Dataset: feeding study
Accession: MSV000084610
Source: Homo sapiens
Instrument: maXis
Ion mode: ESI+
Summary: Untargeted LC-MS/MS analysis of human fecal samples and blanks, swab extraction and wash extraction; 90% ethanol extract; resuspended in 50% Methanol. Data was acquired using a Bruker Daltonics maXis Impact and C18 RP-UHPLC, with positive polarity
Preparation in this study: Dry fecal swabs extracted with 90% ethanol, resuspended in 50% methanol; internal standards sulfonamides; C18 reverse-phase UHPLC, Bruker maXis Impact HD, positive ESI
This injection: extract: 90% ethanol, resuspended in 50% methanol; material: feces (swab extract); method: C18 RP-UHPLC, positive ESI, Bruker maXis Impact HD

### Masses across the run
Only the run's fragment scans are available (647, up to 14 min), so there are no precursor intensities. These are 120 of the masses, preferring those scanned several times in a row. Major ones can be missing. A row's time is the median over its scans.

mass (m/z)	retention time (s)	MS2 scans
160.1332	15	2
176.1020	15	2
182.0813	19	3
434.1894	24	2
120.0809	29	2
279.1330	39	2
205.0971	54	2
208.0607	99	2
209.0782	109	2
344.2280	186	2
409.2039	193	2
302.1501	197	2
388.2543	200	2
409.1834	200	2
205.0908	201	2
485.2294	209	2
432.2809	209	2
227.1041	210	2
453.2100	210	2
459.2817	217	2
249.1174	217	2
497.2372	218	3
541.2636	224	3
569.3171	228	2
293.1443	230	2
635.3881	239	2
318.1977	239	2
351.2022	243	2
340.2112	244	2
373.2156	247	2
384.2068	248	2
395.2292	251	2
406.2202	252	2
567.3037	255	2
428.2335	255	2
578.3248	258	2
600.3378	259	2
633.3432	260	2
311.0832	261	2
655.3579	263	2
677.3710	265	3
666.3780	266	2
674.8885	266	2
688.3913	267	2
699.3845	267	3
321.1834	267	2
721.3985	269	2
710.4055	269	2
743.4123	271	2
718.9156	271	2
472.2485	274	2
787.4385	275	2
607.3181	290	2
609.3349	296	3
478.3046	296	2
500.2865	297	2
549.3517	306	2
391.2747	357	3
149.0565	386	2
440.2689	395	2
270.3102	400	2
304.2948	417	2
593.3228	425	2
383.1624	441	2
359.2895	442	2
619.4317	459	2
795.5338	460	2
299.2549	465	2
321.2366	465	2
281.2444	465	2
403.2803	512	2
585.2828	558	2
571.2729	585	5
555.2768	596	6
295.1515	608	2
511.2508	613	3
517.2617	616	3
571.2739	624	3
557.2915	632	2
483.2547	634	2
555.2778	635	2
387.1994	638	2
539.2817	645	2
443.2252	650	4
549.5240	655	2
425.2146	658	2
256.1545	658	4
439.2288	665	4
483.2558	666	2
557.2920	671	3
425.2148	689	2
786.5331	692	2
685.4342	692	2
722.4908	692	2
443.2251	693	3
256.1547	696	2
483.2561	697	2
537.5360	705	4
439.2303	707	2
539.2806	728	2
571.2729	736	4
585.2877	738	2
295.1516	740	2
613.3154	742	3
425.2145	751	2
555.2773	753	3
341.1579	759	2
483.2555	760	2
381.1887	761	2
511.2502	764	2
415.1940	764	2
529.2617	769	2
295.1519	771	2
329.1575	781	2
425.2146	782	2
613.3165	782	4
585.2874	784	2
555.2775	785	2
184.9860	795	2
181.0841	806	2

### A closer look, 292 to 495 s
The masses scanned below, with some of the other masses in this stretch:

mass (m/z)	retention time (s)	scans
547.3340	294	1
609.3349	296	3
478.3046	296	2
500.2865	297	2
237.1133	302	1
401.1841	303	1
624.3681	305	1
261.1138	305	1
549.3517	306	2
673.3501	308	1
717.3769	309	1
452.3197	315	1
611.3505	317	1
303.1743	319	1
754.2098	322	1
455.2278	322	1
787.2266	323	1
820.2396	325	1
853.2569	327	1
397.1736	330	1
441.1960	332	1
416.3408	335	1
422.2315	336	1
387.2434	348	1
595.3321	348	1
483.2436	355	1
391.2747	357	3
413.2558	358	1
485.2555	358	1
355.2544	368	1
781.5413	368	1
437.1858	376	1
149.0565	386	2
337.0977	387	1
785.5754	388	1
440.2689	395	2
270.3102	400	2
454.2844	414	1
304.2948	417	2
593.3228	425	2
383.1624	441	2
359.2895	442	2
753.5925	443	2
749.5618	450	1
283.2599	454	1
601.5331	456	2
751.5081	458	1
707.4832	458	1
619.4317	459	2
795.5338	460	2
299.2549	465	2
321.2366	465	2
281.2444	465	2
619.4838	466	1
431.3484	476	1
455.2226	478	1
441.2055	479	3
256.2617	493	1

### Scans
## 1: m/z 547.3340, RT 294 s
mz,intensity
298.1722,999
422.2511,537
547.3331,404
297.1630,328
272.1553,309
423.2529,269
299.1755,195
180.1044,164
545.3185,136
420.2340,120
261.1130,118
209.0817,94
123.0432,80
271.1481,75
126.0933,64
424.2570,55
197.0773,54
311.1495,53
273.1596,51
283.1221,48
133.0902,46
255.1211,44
Best ion formula, uncertain: C32H43N4O4+. This scan alone may not settle the call. Confidence 0.64.
Peak assignments:
271.1481: C21H19+
311.1495: C17H19N4O2+
420.2340: C30H30NO+
422.2511: C30H32NO+
423.2529: C27H35O4+
547.3331: precursor

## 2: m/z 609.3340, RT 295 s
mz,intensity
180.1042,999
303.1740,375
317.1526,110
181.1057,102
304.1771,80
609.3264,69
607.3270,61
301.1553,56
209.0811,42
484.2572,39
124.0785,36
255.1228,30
C33H45N4O7+; most likely C33H44N4O7 as [M+H]+. No structure assigned. Some main peaks are unassigned, so the spectrum may be mixed.

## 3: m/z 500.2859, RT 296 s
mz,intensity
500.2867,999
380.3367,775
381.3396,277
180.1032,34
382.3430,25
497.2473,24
Best ion formula, uncertain: C27H43NNaO4S+. Some main peaks are unassigned, so the spectrum may be mixed.

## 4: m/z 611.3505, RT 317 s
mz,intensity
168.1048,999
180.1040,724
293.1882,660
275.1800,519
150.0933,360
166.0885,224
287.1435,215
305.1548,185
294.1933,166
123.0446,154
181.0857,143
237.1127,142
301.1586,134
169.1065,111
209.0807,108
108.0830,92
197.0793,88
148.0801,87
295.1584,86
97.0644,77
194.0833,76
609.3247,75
Best ion formula, uncertain: C33H47N4O7+. This scan alone may not settle the call. Confidence 0.69.
Peak assignments:
97.0644: C6H9O+
150.0933: C9H12NO+
180.1040: C10H14NO2+
275.1800: C21H23+
287.1435: C21H19O+
295.1584: C17H19N4O+
301.1586: C22H21O+
305.1548: C21H21O2+

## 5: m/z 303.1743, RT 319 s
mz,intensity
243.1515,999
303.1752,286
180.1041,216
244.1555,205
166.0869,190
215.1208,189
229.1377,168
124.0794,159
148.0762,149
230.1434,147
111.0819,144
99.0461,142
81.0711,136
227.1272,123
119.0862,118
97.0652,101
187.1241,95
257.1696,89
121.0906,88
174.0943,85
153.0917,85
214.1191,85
Losses from the precursor: C2H4O2 to 243.1515. Ranked ion formulas (unconfirmed): C14H27N2O3S+ 0.53. Top candidate: [M+H]+ of C14H26N2O3S. If C14H27N2O3S+: fragment formulas: 257.1696 C13H25N2OS+, 243.1515 C12H23N2OS+, 229.1377 C11H21N2OS+, 215.1208 C10H19N2OS+, 187.1241 C12H15N2+, 174.0943 C8H16NOS+, 166.0869 C9H12NO2+, 153.0917 C9H13O2+, 148.0762 C9H10NO+, 119.0862 C9H11+, 111.0819 C7H11O+, 97.0652 C6H9O+, 81.0711 C6H9+.

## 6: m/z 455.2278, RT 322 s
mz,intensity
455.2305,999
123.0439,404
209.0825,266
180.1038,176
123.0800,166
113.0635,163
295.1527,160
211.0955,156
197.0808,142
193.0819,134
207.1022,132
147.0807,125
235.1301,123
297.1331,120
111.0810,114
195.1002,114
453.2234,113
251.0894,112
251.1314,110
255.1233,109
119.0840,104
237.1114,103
Best ion formula, uncertain: C21H36NaO9+. This spectrum alone may not be enough to confirm it. Confidence 0.51.
Peak assignments:
111.0810: C7H11O+
147.0807: C10H11O+
193.0819: C9H14NaO3+
207.1022: C12H15O3+
235.1301: C12H20NaO3+
251.0894: C11H16NaO5+

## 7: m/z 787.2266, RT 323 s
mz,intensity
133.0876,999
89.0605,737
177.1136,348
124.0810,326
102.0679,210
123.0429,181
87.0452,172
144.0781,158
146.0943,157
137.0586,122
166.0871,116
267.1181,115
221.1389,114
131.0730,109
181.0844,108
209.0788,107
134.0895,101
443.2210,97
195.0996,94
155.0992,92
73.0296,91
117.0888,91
Small ions: 89.0605 C4H9O2+, 87.0452 C4H7O2+, 73.0296 C3H5O2+.

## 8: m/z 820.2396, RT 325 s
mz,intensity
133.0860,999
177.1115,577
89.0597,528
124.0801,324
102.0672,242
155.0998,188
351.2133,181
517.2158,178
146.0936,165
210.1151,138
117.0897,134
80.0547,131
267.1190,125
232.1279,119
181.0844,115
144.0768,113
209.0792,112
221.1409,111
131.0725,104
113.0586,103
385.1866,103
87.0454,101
Small ions: 89.0597 C4H9O2+, 87.0454 C4H7O2+.

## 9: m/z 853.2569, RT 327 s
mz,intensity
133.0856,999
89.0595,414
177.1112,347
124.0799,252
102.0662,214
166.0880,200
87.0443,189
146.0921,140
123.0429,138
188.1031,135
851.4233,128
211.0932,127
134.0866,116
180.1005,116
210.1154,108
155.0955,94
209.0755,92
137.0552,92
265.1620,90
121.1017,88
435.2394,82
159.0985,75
Small ions: 121.1017 C9H13+, 89.0595 C4H9O2+, 87.0443 C4H7O2+.

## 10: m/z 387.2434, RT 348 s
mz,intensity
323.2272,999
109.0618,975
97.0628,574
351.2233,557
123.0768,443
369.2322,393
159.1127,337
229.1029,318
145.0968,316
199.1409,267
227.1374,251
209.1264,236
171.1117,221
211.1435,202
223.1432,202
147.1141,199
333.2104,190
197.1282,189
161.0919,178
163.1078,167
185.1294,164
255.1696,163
Losses from the precursor: H2O to 369.2322, 2 H2O to 351.2233, 3 H2O to 333.2104, CH2O2 + H2O to 323.2272. Ranked ion formulas (unconfirmed): C18H35N4O3S+ 0.23.

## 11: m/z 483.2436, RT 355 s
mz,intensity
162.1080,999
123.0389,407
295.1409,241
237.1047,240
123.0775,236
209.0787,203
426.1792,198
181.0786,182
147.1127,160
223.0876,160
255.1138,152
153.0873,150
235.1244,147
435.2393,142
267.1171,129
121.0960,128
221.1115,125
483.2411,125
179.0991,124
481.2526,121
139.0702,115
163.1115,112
Losses from the precursor: CH4S to 435.2393. Small ions: 121.0960 C4H13N2O2+.

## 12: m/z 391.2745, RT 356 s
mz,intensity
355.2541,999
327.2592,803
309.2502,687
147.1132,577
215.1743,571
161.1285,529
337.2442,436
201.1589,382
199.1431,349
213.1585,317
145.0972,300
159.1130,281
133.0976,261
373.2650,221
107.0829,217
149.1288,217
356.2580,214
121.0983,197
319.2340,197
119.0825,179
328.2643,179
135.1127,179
Losses from the precursor: H2O to 373.2650, 2 H2O to 355.2541, 3 H2O to 337.2442, CH2O2 + H2O to 327.2592.

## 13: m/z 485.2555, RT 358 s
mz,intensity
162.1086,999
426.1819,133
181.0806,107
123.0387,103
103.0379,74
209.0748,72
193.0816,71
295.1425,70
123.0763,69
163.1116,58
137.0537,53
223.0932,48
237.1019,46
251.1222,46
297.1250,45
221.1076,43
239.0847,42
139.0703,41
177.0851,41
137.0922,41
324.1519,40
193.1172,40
Losses from the precursor: C3H9N to 426.1819. Small ions: 103.0379 C4H7O3+.

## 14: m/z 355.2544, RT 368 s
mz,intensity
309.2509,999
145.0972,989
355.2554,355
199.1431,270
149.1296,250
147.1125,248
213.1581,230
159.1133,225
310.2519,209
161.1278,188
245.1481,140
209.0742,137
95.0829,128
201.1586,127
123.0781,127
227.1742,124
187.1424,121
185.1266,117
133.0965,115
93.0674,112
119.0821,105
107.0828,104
Losses from the precursor: CH2O2 to 309.2509.

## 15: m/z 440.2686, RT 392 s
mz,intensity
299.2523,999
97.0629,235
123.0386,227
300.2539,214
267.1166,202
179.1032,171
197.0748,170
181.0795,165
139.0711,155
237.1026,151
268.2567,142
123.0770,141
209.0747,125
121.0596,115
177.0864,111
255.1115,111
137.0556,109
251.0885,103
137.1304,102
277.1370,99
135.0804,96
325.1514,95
Best ion formula, uncertain: C20H42NO7S+. This spectrum alone may not be enough to confirm it. Some main peaks are unassigned, so the spectrum may be mixed.

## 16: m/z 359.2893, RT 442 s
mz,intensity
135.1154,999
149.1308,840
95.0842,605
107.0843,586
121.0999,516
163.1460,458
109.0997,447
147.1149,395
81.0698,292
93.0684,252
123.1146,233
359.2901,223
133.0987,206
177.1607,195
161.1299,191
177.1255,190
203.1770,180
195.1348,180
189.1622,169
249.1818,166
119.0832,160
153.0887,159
Unknown.

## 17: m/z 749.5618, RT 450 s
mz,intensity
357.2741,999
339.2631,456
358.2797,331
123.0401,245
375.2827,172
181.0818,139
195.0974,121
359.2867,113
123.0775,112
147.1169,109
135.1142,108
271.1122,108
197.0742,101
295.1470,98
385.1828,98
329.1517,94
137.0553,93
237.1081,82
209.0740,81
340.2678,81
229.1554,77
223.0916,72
Best ion formula, uncertain: C48H75O6+. The selected precursor is its M+2 isotope peak.

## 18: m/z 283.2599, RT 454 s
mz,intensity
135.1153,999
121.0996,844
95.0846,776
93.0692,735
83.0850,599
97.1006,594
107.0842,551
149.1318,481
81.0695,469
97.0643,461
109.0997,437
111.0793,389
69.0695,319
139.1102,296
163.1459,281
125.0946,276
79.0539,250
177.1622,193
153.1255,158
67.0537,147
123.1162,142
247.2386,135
C18H35O2+; most likely C18H34O2 as [M+H]+. No structure assigned. Confidence 0.86.
Peak assignments:
67.0537: C5H7+
69.0695: C5H9+
79.0539: C6H7+
81.0695: C6H9+
83.0850: C6H11+
93.0692: C7H9+
95.0846: C7H11+
97.0643: C6H9O+
97.1006: C7H13+
107.0842: C8H11+
109.0997: C8H13+
111.0793: C7H11O+
123.1162: C9H15+
125.0946: C8H13O+
135.1153: C10H15+
149.1318: C11H17+

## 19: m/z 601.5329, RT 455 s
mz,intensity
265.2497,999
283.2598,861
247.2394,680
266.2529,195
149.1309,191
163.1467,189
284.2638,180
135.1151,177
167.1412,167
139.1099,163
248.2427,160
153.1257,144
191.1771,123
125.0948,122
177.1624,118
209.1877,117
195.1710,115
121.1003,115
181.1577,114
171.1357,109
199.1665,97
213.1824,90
Unassigned.

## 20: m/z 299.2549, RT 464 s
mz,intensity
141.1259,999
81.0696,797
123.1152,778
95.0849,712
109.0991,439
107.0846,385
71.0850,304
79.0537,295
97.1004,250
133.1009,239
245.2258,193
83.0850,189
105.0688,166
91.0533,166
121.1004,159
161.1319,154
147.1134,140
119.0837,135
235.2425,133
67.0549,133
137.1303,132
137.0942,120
Tentatively 10-Oxooctadecanoic acid, CCCCCCCCC(=O)CCCCCCCCC(=O)O (C18H34O3, [M+H]+). Confidence 0.65.
Peak assignments:
67.0549: C5H7+
71.0850: C5H11+
79.0537: C6H7+
81.0696: C6H9+
83.0850: C6H11+
91.0533: C7H7+
95.0849: C7H11+
97.1004: C7H13+
105.0688: C8H9+
107.0846: C8H11+
121.1004: C9H13+
133.1009: C10H13+
141.1259: C9H17O+
161.1319: C12H17+
235.2425: C17H31+ loss of CH2O2 + H2O
245.2258: C18H29+ loss of 3 H2O
Candidates for C18H34O3 [M+H]+, with the chance of each:
0.65 10-Oxooctadecanoic acid, CCCCCCCCC(=O)CCCCCCCCC(=O)O
0.35 something else

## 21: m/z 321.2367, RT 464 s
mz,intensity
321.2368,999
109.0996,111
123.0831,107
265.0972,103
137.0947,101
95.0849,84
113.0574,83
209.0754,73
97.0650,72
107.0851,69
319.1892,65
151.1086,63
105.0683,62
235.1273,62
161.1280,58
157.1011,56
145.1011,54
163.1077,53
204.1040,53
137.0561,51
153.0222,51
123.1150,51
Elutes with scan 20, and together they fit one molecule, C18H34O3, as [M+H]+ there and [M+Na]+ here. The ion is then C18H34NaO3+.

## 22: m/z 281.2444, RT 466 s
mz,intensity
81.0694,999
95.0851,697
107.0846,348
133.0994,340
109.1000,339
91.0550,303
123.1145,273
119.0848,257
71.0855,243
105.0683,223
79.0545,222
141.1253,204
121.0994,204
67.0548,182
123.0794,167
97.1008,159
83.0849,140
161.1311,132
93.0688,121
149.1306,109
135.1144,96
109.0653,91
Appears at about the same time as scan 20, and the two masses fit one molecule, C18H34O3, as [M+H]+ there and [M+H-H2O]+ here. Tentatively the lipid FA 18:1;O (C18H34O3, [M+H-H2O]+). Confidence 0.57.
Peak assignments:
67.0548: C5H7+
71.0855: C5H11+
79.0545: C6H7+
81.0694: C6H9+
83.0849: C6H11+
91.0550: C7H7+
93.0688: C7H9+
95.0851: C7H11+
97.1008: C7H13+
107.0846: C8H11+
109.0653: C7H9O+
109.1000: C8H13+
119.0848: C9H11+

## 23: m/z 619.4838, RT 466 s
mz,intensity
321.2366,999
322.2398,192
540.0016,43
Appears at about the same time as scan 20, and together they fit one molecule, C18H34O3, as [M+H]+ there and [2M+Na]+ here. That would make the ion C36H68NaO6+.

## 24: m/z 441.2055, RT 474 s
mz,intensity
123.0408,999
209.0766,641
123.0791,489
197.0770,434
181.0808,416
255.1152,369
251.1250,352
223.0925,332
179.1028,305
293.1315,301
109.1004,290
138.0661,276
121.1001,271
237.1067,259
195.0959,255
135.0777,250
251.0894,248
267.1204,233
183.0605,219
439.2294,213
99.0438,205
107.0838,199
Best ion formula, uncertain: C20H34NaO9+. This scan alone may not settle the call. Confidence 0.51.
Peak assignments:
99.0438: C5H7O2+
135.0777: C7H12NaO+
179.1028: C9H16NaO2+
223.0925: C10H16NaO4+
251.0894: C11H16NaO5+
251.1250: C12H20NaO4+

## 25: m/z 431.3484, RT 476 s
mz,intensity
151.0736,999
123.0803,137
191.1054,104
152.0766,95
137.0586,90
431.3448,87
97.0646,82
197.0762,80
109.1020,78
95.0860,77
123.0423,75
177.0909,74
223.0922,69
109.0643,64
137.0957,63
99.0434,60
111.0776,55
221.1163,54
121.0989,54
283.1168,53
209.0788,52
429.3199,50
Ion formula C28H47O3+; adduct and structure open. This scan alone may not settle the call. Some main peaks are unassigned, so the spectrum may be mixed.

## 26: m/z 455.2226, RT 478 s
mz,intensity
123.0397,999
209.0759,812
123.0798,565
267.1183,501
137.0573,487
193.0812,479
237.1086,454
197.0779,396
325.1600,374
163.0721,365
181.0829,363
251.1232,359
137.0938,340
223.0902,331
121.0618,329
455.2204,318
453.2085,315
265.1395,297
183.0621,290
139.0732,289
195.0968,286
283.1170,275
C21H36NaO9+; most likely C21H36O9 as [M+Na]+. No structure assigned. This scan alone may not settle the call. Confidence 0.83.
Peak assignments:
121.0618: C6H10NaO+
137.0938: C7H14NaO+
139.0732: C6H12NaO2+
163.0721: C8H12NaO2+
183.0621: C7H12NaO4+
251.1232: C12H20NaO4+
265.1395: C13H22NaO4+
267.1183: C12H20NaO5+
325.1600: C15H26NaO6+
455.2204: precursor

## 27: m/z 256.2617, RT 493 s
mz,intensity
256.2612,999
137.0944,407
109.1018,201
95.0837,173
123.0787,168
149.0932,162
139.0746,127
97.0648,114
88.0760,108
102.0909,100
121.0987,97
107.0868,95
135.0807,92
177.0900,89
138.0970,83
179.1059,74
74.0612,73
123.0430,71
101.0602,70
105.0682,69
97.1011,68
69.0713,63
Ion formula C16H34NO+; adduct and structure open. This scan alone may not settle the call.

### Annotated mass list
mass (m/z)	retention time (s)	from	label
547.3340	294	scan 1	tentatively C32H43N4O4+
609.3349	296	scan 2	probably C33H44N4O7 [M+H]+ (the spectrum may be mixed)
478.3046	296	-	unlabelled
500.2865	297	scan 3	tentatively C27H43NNaO4S+ (the spectrum may be mixed)
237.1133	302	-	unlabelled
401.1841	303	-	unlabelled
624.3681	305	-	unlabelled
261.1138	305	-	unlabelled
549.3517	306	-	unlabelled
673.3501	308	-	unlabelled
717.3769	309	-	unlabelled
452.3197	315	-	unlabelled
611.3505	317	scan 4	tentatively C33H47N4O7+
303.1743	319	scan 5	unlabelled
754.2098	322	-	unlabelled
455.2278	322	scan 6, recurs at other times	tentatively C21H36NaO9+ (perhaps background, or a peak's tail)
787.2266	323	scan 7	unlabelled
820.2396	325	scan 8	unlabelled
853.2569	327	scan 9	unlabelled
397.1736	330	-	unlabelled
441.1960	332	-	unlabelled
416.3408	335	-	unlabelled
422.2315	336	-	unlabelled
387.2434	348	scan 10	unlabelled
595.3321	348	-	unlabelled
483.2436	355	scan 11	unlabelled
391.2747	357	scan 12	unlabelled
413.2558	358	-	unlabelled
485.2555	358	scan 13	unlabelled
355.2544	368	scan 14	unlabelled
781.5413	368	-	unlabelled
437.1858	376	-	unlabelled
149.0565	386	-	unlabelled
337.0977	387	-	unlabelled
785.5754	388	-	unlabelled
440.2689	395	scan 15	tentatively C20H42NO7S+ (the spectrum may be mixed)
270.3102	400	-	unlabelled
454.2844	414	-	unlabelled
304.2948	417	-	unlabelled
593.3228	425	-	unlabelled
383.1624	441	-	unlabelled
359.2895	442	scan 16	unlabelled
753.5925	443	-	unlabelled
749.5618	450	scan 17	perhaps an isotope peak of C48H75O6+
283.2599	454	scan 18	probably C18H34O2 [M+H]+
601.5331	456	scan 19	unlabelled
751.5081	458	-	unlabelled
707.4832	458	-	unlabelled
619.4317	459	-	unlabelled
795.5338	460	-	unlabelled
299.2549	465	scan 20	tentatively 10-Oxooctadecanoic acid, C18H34O3 [M+H]+
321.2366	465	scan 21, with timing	probably [M+Na]+ of the molecule that gives 299.2549 (tentatively 10-Oxooctadecanoic acid)
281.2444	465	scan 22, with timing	probably [M+H-H2O]+ of the molecule that gives 299.2549 (tentatively 10-Oxooctadecanoic acid)
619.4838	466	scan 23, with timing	probably [2M+Na]+ of the molecule that gives 299.2549 (tentatively 10-Oxooctadecanoic acid)
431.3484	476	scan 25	probably C28H47O3+ (the spectrum may be mixed)
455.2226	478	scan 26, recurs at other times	probably C21H36O9 [M+Na]+ (perhaps background, or a peak's tail)
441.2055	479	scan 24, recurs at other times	tentatively C20H34NaO9+ (perhaps background, or a peak's tail)
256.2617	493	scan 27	probably C16H34NO+

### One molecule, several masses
- At 465 s, 4 masses probably come from one molecule, tentatively 10-Oxooctadecanoic acid (C18H34O3): 299.2549 [M+H]+, 321.2366 [M+Na]+, 281.2444 [M+H-H2O]+ and 619.4838 [2M+Na]+.